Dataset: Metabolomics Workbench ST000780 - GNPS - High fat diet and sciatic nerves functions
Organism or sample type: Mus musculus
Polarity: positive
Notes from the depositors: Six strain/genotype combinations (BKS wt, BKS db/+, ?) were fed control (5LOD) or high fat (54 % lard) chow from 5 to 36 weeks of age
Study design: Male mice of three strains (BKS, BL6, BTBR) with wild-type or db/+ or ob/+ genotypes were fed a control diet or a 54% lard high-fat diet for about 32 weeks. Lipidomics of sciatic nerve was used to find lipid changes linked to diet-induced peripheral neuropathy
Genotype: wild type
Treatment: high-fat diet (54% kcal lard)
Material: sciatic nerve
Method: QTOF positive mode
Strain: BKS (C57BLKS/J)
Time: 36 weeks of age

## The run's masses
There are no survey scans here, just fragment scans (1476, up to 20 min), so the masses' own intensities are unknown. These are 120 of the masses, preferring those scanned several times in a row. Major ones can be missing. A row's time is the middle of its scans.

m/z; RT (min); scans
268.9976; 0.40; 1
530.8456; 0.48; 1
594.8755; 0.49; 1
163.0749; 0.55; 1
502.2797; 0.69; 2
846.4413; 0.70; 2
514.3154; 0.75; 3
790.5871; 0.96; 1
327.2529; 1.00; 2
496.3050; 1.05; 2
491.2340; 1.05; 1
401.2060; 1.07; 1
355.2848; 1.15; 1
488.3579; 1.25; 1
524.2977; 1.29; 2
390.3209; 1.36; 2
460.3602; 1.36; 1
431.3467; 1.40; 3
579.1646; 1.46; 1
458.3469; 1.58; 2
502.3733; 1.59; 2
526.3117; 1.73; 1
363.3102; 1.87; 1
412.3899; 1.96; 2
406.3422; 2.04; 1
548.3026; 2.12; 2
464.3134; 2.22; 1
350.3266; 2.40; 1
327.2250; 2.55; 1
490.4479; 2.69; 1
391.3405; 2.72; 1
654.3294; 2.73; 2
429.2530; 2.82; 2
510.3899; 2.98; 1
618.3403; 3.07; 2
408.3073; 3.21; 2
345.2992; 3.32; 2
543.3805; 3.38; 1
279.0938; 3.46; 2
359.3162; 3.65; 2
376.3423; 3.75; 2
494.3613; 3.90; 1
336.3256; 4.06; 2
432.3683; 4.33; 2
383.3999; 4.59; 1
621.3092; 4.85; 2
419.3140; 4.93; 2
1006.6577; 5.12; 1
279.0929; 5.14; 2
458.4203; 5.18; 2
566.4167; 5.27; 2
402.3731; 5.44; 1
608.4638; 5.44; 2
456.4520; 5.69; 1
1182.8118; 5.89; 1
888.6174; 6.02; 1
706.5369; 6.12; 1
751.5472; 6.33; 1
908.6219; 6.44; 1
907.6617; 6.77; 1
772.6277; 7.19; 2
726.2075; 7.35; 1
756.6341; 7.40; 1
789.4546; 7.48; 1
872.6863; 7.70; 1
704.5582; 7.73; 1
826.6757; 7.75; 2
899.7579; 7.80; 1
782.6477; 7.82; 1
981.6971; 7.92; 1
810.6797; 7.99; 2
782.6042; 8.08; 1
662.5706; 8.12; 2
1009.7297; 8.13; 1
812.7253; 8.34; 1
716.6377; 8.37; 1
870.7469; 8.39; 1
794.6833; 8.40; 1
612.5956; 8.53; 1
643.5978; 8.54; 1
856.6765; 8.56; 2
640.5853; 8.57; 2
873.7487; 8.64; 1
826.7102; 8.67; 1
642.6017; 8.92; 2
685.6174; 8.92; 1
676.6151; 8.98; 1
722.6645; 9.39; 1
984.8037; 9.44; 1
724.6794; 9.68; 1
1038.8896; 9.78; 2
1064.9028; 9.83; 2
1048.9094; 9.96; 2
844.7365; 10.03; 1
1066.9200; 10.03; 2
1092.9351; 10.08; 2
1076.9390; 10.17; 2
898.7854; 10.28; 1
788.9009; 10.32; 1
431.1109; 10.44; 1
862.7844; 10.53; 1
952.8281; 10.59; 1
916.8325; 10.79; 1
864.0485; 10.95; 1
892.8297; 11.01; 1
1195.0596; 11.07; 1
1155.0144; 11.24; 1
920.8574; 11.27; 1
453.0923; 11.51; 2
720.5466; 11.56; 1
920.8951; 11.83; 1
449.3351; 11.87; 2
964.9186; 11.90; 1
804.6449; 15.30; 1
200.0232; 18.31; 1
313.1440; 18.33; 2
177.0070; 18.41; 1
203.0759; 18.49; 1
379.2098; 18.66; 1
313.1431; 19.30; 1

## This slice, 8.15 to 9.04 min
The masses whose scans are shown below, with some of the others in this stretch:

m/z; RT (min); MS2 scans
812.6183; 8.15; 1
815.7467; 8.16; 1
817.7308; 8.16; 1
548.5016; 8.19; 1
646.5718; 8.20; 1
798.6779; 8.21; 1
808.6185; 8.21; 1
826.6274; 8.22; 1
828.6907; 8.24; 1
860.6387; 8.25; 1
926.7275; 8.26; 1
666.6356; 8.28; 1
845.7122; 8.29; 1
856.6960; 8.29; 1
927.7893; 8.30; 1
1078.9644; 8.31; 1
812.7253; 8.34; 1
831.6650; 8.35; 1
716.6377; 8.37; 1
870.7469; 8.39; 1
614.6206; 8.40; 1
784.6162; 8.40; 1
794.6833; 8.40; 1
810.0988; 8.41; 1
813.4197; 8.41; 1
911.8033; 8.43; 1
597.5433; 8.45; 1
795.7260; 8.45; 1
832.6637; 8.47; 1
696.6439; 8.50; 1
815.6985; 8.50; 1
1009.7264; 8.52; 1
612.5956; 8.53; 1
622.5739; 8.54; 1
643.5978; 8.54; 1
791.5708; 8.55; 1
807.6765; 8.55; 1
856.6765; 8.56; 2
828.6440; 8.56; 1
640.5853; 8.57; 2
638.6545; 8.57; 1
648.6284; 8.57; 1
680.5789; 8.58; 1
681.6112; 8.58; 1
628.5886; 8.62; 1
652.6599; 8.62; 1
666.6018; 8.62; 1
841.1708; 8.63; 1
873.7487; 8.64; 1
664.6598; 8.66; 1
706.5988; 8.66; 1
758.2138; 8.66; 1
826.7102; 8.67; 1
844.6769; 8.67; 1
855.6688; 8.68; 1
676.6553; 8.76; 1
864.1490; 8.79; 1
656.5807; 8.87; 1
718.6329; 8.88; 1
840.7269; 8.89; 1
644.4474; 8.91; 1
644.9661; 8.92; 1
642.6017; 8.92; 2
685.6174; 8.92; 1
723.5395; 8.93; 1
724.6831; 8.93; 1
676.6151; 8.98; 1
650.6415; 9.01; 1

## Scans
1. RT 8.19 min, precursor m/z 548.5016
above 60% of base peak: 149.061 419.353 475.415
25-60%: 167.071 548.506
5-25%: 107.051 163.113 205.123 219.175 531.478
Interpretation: The ion is C35H66NO3+. Estimated probability 1.00. Class: Fatty Acyls.
Peak assignments: 548.506 C35H66NO3+ (precursor) | 531.478 C35H63O3+ loss of NH3 | 475.415 C31H55O3+ loss of C4H11N | 419.353 C27H47O3+ | 219.175 C15H23O+ | 205.123 C13H17O2+ | 167.071 C9H11O3+ | 163.113 C11H15O+ | 149.061 C9H9O2+

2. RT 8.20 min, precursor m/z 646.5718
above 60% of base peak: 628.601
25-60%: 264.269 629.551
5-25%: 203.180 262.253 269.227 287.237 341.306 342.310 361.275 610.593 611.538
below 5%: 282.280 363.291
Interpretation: The ion is C41H76NO4+. Estimated probability 0.95.
Peak assignments: 629.551 C41H73O4+ loss of NH3 | 611.538 C41H71O3+ loss of H2O + NH3 | 361.275 C23H37O3+ | 341.306 C21H41O3+ | 287.237 C20H31O+ | 282.280 C18H36NO+ | 269.227 C20H29+ | 264.269 C18H34N+ | 262.253 C18H32N+ | 203.180 C15H23+

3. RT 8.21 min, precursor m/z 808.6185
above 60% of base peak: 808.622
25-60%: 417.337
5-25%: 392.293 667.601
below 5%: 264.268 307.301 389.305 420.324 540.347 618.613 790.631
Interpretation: Ion C47H87NO7P+, likely [M+H]+ of C47H86NO7P; structure open. Estimated probability 0.99.
Peak assignments: 808.622 C47H87NO7P+ (precursor) | 667.601 C45H79O3+ | 540.347 C29H51NO6P+ | 417.337 C27H45O3+ | 389.305 C25H41O3+

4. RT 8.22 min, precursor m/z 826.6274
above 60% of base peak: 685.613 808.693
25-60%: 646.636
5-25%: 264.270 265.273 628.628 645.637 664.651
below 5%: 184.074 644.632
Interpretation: Fragments are those of a phosphatidylethanolamine. Mass fits PE 42:3, C47H88NO8P, as [M+H]+.
Peak assignments: 685.613 C45H81O4+ | 628.628 C39H82NO4+ | 264.270 C18H34N+

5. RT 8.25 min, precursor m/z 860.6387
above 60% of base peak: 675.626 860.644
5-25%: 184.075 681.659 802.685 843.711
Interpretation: PS 41:1, C47H90NO10P, [M+H]+; phosphatidylserine by its class-specific fragments.

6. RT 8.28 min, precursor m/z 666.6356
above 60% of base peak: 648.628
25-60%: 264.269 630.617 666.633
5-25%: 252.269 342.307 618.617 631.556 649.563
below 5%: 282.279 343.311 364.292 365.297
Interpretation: The ion is C42H84NO4+. Estimated probability 1.00.
Peak assignments: 648.628 C42H82NO3+ loss of H2O | 630.617 C42H80NO2+ loss of 2 H2O | 618.617 C41H80NO2+ loss of CH4O2 | 282.279 C18H36NO+ | 264.269 C18H34N+ | 252.269 C17H34N+

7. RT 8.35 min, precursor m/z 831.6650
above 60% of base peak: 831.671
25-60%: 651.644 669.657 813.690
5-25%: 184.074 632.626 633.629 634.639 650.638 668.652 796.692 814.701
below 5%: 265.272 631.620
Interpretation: Ion formula probably C47H93NO8P+. The selected precursor is its M+1 isotope peak. Estimated probability 0.81.

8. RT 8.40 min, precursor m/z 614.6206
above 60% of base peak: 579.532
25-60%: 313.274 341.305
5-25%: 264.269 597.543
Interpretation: Ion formula probably C42H80NO+. This ion alone may not settle the call. Some main peaks are unassigned, so the spectrum may be mixed.

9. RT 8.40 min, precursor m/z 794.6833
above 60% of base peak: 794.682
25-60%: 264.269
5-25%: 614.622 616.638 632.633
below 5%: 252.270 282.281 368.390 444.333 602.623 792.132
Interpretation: Ion C48H92NO7+, likely [M+H-H2O]+ of C48H93NO8; structure open. Estimated probability 0.99. Class: Sphingolipids.
Peak assignments: 794.682 C48H92NO7+ (precursor) | 632.633 C42H82NO2+ | 616.638 C42H82NO+ | 614.622 C42H80NO+ | 602.623 C41H80NO+ | 444.333 C24H46NO6+ | 368.390 C24H50NO+ | 282.281 C18H36NO+ | 264.269 C18H34N+ | 252.270 C17H34N+

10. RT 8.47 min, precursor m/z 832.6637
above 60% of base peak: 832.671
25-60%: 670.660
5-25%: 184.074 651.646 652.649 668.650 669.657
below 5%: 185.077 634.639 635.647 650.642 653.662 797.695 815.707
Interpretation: Probably PE 42:1, C47H92NO8P, as [M+H]+. The selected precursor is its M+2 isotope peak. Estimated probability 0.82.

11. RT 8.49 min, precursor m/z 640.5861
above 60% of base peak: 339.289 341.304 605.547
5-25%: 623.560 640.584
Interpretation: Fragments are those of a diacylglycerol. Mass fits DG 18:0_18:1, C39H74O5, as [M+NH4]+. Chain lengths come from the fragments; sn-positions and double-bond positions are open.
Peak assignments: 640.584 C39H78NO5+ (precursor) | 623.560 C39H75O5+ loss of NH3 | 605.547 C39H73O4+ loss of H2O + NH3 | 341.304 C21H41O3+ | 339.289 C21H39O3+

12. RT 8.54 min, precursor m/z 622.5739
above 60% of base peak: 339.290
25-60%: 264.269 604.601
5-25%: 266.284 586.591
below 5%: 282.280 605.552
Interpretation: The ion is C39H76NO4+. Estimated probability 0.98.
Peak assignments: 339.290 C21H39O3+ | 282.280 C18H36NO+ | 266.284 C18H36N+ | 264.269 C18H34N+

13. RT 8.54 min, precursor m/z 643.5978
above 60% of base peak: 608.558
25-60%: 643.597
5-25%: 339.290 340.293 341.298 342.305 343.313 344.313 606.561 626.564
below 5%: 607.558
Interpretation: Ion formula probably C38H79N2O5+. Estimated probability 0.69.
Peak assignments: 643.597 C38H79N2O5+ (precursor) | 608.558 C38H74NO4+ loss of H2O + NH3 | 343.313 C23H39N2+ | 342.305 C23H38N2+• | 341.298 C23H37N2+ | 339.290 C21H39O3+

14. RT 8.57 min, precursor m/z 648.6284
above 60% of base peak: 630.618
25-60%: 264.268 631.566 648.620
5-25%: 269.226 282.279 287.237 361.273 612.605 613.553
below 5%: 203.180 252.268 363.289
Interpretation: [M+H]+ of Cer 18:1;O2/24:1, C42H81NO3 (rule-based lipid annotation). Double-bond positions are not determined.
Peak assignments: 630.618 C42H80NO2+ loss of H2O | 612.605 C42H78NO+ loss of 2 H2O | 287.237 C20H31O+ | 282.279 C18H36NO+ | 269.226 C20H29+ | 264.268 C18H34N+ | 203.180 C15H23+

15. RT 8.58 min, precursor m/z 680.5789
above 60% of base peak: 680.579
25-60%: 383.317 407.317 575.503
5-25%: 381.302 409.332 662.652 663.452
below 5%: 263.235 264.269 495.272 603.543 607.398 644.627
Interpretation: Ion C41H78NO6+, likely [M+NH4]+ of C41H74O6; structure open. Estimated probability 0.97.
Peak assignments: 680.579 C41H78NO6+ (precursor) | 575.503 C37H67O4+ | 409.332 C25H45O4+ | 407.317 C25H43O4+ | 383.317 C23H43O4+ | 381.302 C23H41O4+ | 264.269 C18H34N+

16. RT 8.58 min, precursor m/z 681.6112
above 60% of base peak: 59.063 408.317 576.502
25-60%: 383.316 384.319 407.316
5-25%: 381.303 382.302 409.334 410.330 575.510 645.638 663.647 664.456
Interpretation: The ion is C41H81N2O5+. This ion alone may not settle the call.

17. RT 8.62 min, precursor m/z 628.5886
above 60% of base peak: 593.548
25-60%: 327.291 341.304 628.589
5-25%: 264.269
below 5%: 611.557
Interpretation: diacylglycerol; DG 17:0_18:0; C38H74O5; [M+NH4]+.
Peak assignments: 628.589 C38H78NO5+ (precursor) | 593.548 C38H73O4+ loss of H2O + NH3 | 341.304 C21H41O3+ | 327.291 C20H39O3+ | 264.269 C18H34N+

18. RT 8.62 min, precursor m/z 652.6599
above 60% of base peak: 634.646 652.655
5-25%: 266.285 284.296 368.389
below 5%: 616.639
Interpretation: Cer 42:0;O2, C42H85NO3, [M+H]+ (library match).
Peak assignments: 652.655 C42H86NO3+ (precursor) | 616.639 C42H82NO+ loss of 2 H2O | 368.389 C24H50NO+ | 284.296 C18H38NO+ | 266.285 C18H36N+

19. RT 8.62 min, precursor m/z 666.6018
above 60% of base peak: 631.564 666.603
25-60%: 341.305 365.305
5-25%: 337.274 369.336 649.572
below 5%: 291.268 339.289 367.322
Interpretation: DG 18:0_20:2, C41H76O5, [M+NH4]+; diacylglycerol by its class-specific fragments. Double-bond positions are not determined.
Peak assignments: 666.603 C41H80NO5+ (precursor) | 631.564 C41H75O4+ loss of H2O + NH3 | 369.336 C23H45O3+ | 367.322 C23H43O3+ | 365.305 C23H41O3+ | 341.305 C21H41O3+ | 337.274 C21H37O3+

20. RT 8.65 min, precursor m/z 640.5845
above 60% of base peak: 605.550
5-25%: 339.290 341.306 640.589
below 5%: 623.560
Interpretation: Ion C39H78NO5+, likely [M+NH4]+ of C39H74O5; structure open. Estimated probability 1.00.
Peak assignments: 640.589 C39H78NO5+ (precursor) | 605.550 C39H73O4+ loss of H2O + NH3 | 341.306 C21H41O3+ | 339.290 C21H39O3+

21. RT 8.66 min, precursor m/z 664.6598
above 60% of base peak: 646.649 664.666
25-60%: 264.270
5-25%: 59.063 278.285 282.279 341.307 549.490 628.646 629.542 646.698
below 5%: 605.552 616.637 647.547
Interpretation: [M+H]+ of Cer 18:1;O2/25:0, C43H85NO3 (rule-based lipid annotation).
Peak assignments: 664.666 C43H86NO3+ (precursor) | 646.649 C43H84NO2+ loss of H2O | 616.637 C42H82NO+ loss of CH4O2 | 341.307 C21H41O3+ | 282.279 C18H36NO+ | 278.285 C19H36N+ | 264.270 C18H34N+

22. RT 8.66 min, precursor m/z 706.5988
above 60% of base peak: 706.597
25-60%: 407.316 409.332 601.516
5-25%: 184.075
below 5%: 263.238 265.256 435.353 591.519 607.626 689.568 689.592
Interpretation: The ion is C43H80NO6+. Estimated probability 1.00.
Peak assignments: 706.597 C43H80NO6+ (precursor) | 689.568 C43H77O6+ loss of NH3 | 601.516 C39H69O4+ | 591.519 C41H67O2+ | 409.332 C25H45O4+ | 407.316 C25H43O4+ | 263.238 C18H31O+ | 184.075 C12H10NO+

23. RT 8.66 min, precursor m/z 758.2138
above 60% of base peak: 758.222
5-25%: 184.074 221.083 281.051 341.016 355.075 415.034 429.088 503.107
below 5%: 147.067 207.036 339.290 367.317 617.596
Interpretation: Likely siloxane background ion. Estimated probability 0.95.

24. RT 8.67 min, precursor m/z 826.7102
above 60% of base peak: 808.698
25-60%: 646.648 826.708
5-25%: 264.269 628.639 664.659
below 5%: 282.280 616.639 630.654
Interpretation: Ion C49H96NO8+, likely [M+H]+ of C49H95NO8; structure open. Estimated probability 0.99.
Peak assignments: 826.708 C49H96NO8+ (precursor) | 808.698 C49H94NO7+ loss of H2O | 664.659 C43H86NO3+ | 646.648 C43H84NO2+ | 628.639 C43H82NO+ | 264.269 C18H34N+

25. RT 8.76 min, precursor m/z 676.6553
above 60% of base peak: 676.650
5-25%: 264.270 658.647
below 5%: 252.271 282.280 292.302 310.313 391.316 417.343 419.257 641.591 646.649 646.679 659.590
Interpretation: [M+H]+ of Cer 44:2;O2, C44H85NO3 (rule-based lipid annotation).
Peak assignments: 658.647 C44H84NO2+ loss of H2O | 646.649 C43H84NO2+ loss of CH2O | 310.313 C20H40NO+ | 292.302 C20H38N+ | 282.280 C18H36NO+ | 264.270 C18H34N+ | 252.271 C17H34N+

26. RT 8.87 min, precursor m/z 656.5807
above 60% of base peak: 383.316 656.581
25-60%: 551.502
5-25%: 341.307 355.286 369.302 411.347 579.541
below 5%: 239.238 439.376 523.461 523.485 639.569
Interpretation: Ion C39H78NO6+, likely [M+NH4]+ of C39H74O6; structure open. Estimated probability 0.97.
Peak assignments: 656.581 C39H78NO6+ (precursor) | 551.502 C35H67O4+ | 411.347 C25H47O4+ | 383.316 C23H43O4+ | 369.302 C22H41O4+ | 355.286 C21H39O4+ | 341.307 C21H41O3+

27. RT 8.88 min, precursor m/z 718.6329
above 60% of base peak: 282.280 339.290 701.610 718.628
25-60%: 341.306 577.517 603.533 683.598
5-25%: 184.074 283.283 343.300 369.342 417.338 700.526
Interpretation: Precursor ion composition C45H84NO5+; no structure assigned.
Peak assignments: 718.628 C45H84NO5+ (precursor) | 701.610 C45H81O5+ loss of NH3 | 683.598 C45H79O4+ loss of H2O + NH3 | 603.533 C39H71O4+ | 577.517 C37H69O4+ | 417.338 C27H45O3+ | 343.300 C24H39O+ | 341.306 C21H41O3+ | 339.290 C21H39O3+ | 282.280 C18H36NO+

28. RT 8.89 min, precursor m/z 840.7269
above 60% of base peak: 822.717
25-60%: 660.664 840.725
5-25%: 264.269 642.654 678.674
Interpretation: Ion C50H98NO8+, likely [M+H]+ of C50H97NO8; structure open. Estimated probability 0.99. Class: Sphingolipids.
Peak assignments: 840.725 C50H98NO8+ (precursor) | 822.717 C50H96NO7+ loss of H2O | 678.674 C44H88NO3+ | 660.664 C44H86NO2+ | 642.654 C44H84NO+ | 264.269 C18H34N+

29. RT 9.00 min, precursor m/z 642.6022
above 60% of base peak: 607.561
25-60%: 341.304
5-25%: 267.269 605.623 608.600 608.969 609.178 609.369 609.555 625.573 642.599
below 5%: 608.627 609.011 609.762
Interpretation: Lipid: DG 18:0_18:0 (C39H76O5, [M+NH4]+).
Peak assignments: 642.599 C39H80NO5+ (precursor) | 625.573 C39H77O5+ loss of NH3 | 341.304 C21H41O3+ | 267.269 C18H35O+

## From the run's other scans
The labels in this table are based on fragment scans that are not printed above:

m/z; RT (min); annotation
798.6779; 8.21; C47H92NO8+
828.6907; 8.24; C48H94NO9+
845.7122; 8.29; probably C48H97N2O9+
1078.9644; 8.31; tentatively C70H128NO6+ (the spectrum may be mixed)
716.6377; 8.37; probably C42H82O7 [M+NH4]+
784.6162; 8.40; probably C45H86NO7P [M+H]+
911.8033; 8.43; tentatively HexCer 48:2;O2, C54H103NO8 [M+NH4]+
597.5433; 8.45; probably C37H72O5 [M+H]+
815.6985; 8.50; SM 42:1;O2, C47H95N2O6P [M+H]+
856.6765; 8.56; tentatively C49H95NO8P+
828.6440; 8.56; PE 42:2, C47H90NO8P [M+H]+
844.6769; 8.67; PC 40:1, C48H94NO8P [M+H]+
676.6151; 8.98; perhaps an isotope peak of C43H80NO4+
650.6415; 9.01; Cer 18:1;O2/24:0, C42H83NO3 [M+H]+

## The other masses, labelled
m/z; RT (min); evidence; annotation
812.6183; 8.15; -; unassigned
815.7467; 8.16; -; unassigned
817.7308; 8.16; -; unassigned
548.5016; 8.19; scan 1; C35H66NO3+
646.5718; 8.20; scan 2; C41H76NO4+
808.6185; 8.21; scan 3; probably C47H86NO7P [M+H]+
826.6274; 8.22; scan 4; PE 42:3, C47H88NO8P [M+H]+
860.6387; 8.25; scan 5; PS 41:1, C47H90NO10P [M+H]+
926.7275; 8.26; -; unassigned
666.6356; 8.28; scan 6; C42H84NO4+
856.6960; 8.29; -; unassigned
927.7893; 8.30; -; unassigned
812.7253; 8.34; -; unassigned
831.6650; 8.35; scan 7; perhaps an isotope peak of C47H93NO8P+
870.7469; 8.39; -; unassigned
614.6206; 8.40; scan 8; tentatively C42H80NO+ (the spectrum may be mixed)
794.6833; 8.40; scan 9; probably C48H93NO8 [M+H-H2O]+
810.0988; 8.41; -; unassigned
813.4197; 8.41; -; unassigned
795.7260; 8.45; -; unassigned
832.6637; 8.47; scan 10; perhaps an isotope peak of C47H93NO8P+
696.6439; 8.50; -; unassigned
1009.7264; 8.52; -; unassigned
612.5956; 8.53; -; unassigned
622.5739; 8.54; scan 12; C39H76NO4+
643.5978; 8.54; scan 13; tentatively C38H79N2O5+
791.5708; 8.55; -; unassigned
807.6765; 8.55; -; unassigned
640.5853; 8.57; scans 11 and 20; DG 18:0_18:1, C39H74O5 [M+NH4]+
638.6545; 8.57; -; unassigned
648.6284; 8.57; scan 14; Cer 18:1;O2/24:1, C42H81NO3 [M+H]+
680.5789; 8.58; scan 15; probably C41H74O6 [M+NH4]+
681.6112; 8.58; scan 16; probably C41H81N2O5+
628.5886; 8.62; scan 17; DG 17:0_18:0, C38H74O5 [M+NH4]+
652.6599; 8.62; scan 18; putatively Cer 42:0;O2, C42H85NO3 [M+H]+
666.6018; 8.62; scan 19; DG 18:0_20:2, C41H76O5 [M+NH4]+
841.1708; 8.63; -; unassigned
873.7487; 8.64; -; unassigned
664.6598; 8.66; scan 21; Cer 18:1;O2/25:0, C43H85NO3 [M+H]+
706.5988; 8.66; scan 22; C43H80NO6+
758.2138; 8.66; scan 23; probably a siloxane background ion
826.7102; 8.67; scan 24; probably C49H95NO8 [M+H]+
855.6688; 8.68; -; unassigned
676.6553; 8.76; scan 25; Cer 44:2;O2, C44H85NO3 [M+H]+
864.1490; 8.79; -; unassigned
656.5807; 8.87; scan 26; probably C39H74O6 [M+NH4]+
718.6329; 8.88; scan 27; C45H84NO5+
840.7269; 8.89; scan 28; probably C50H97NO8 [M+H]+
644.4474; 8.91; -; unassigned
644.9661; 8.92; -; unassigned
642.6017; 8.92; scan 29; DG 18:0_18:0, C39H76O5 [M+NH4]+
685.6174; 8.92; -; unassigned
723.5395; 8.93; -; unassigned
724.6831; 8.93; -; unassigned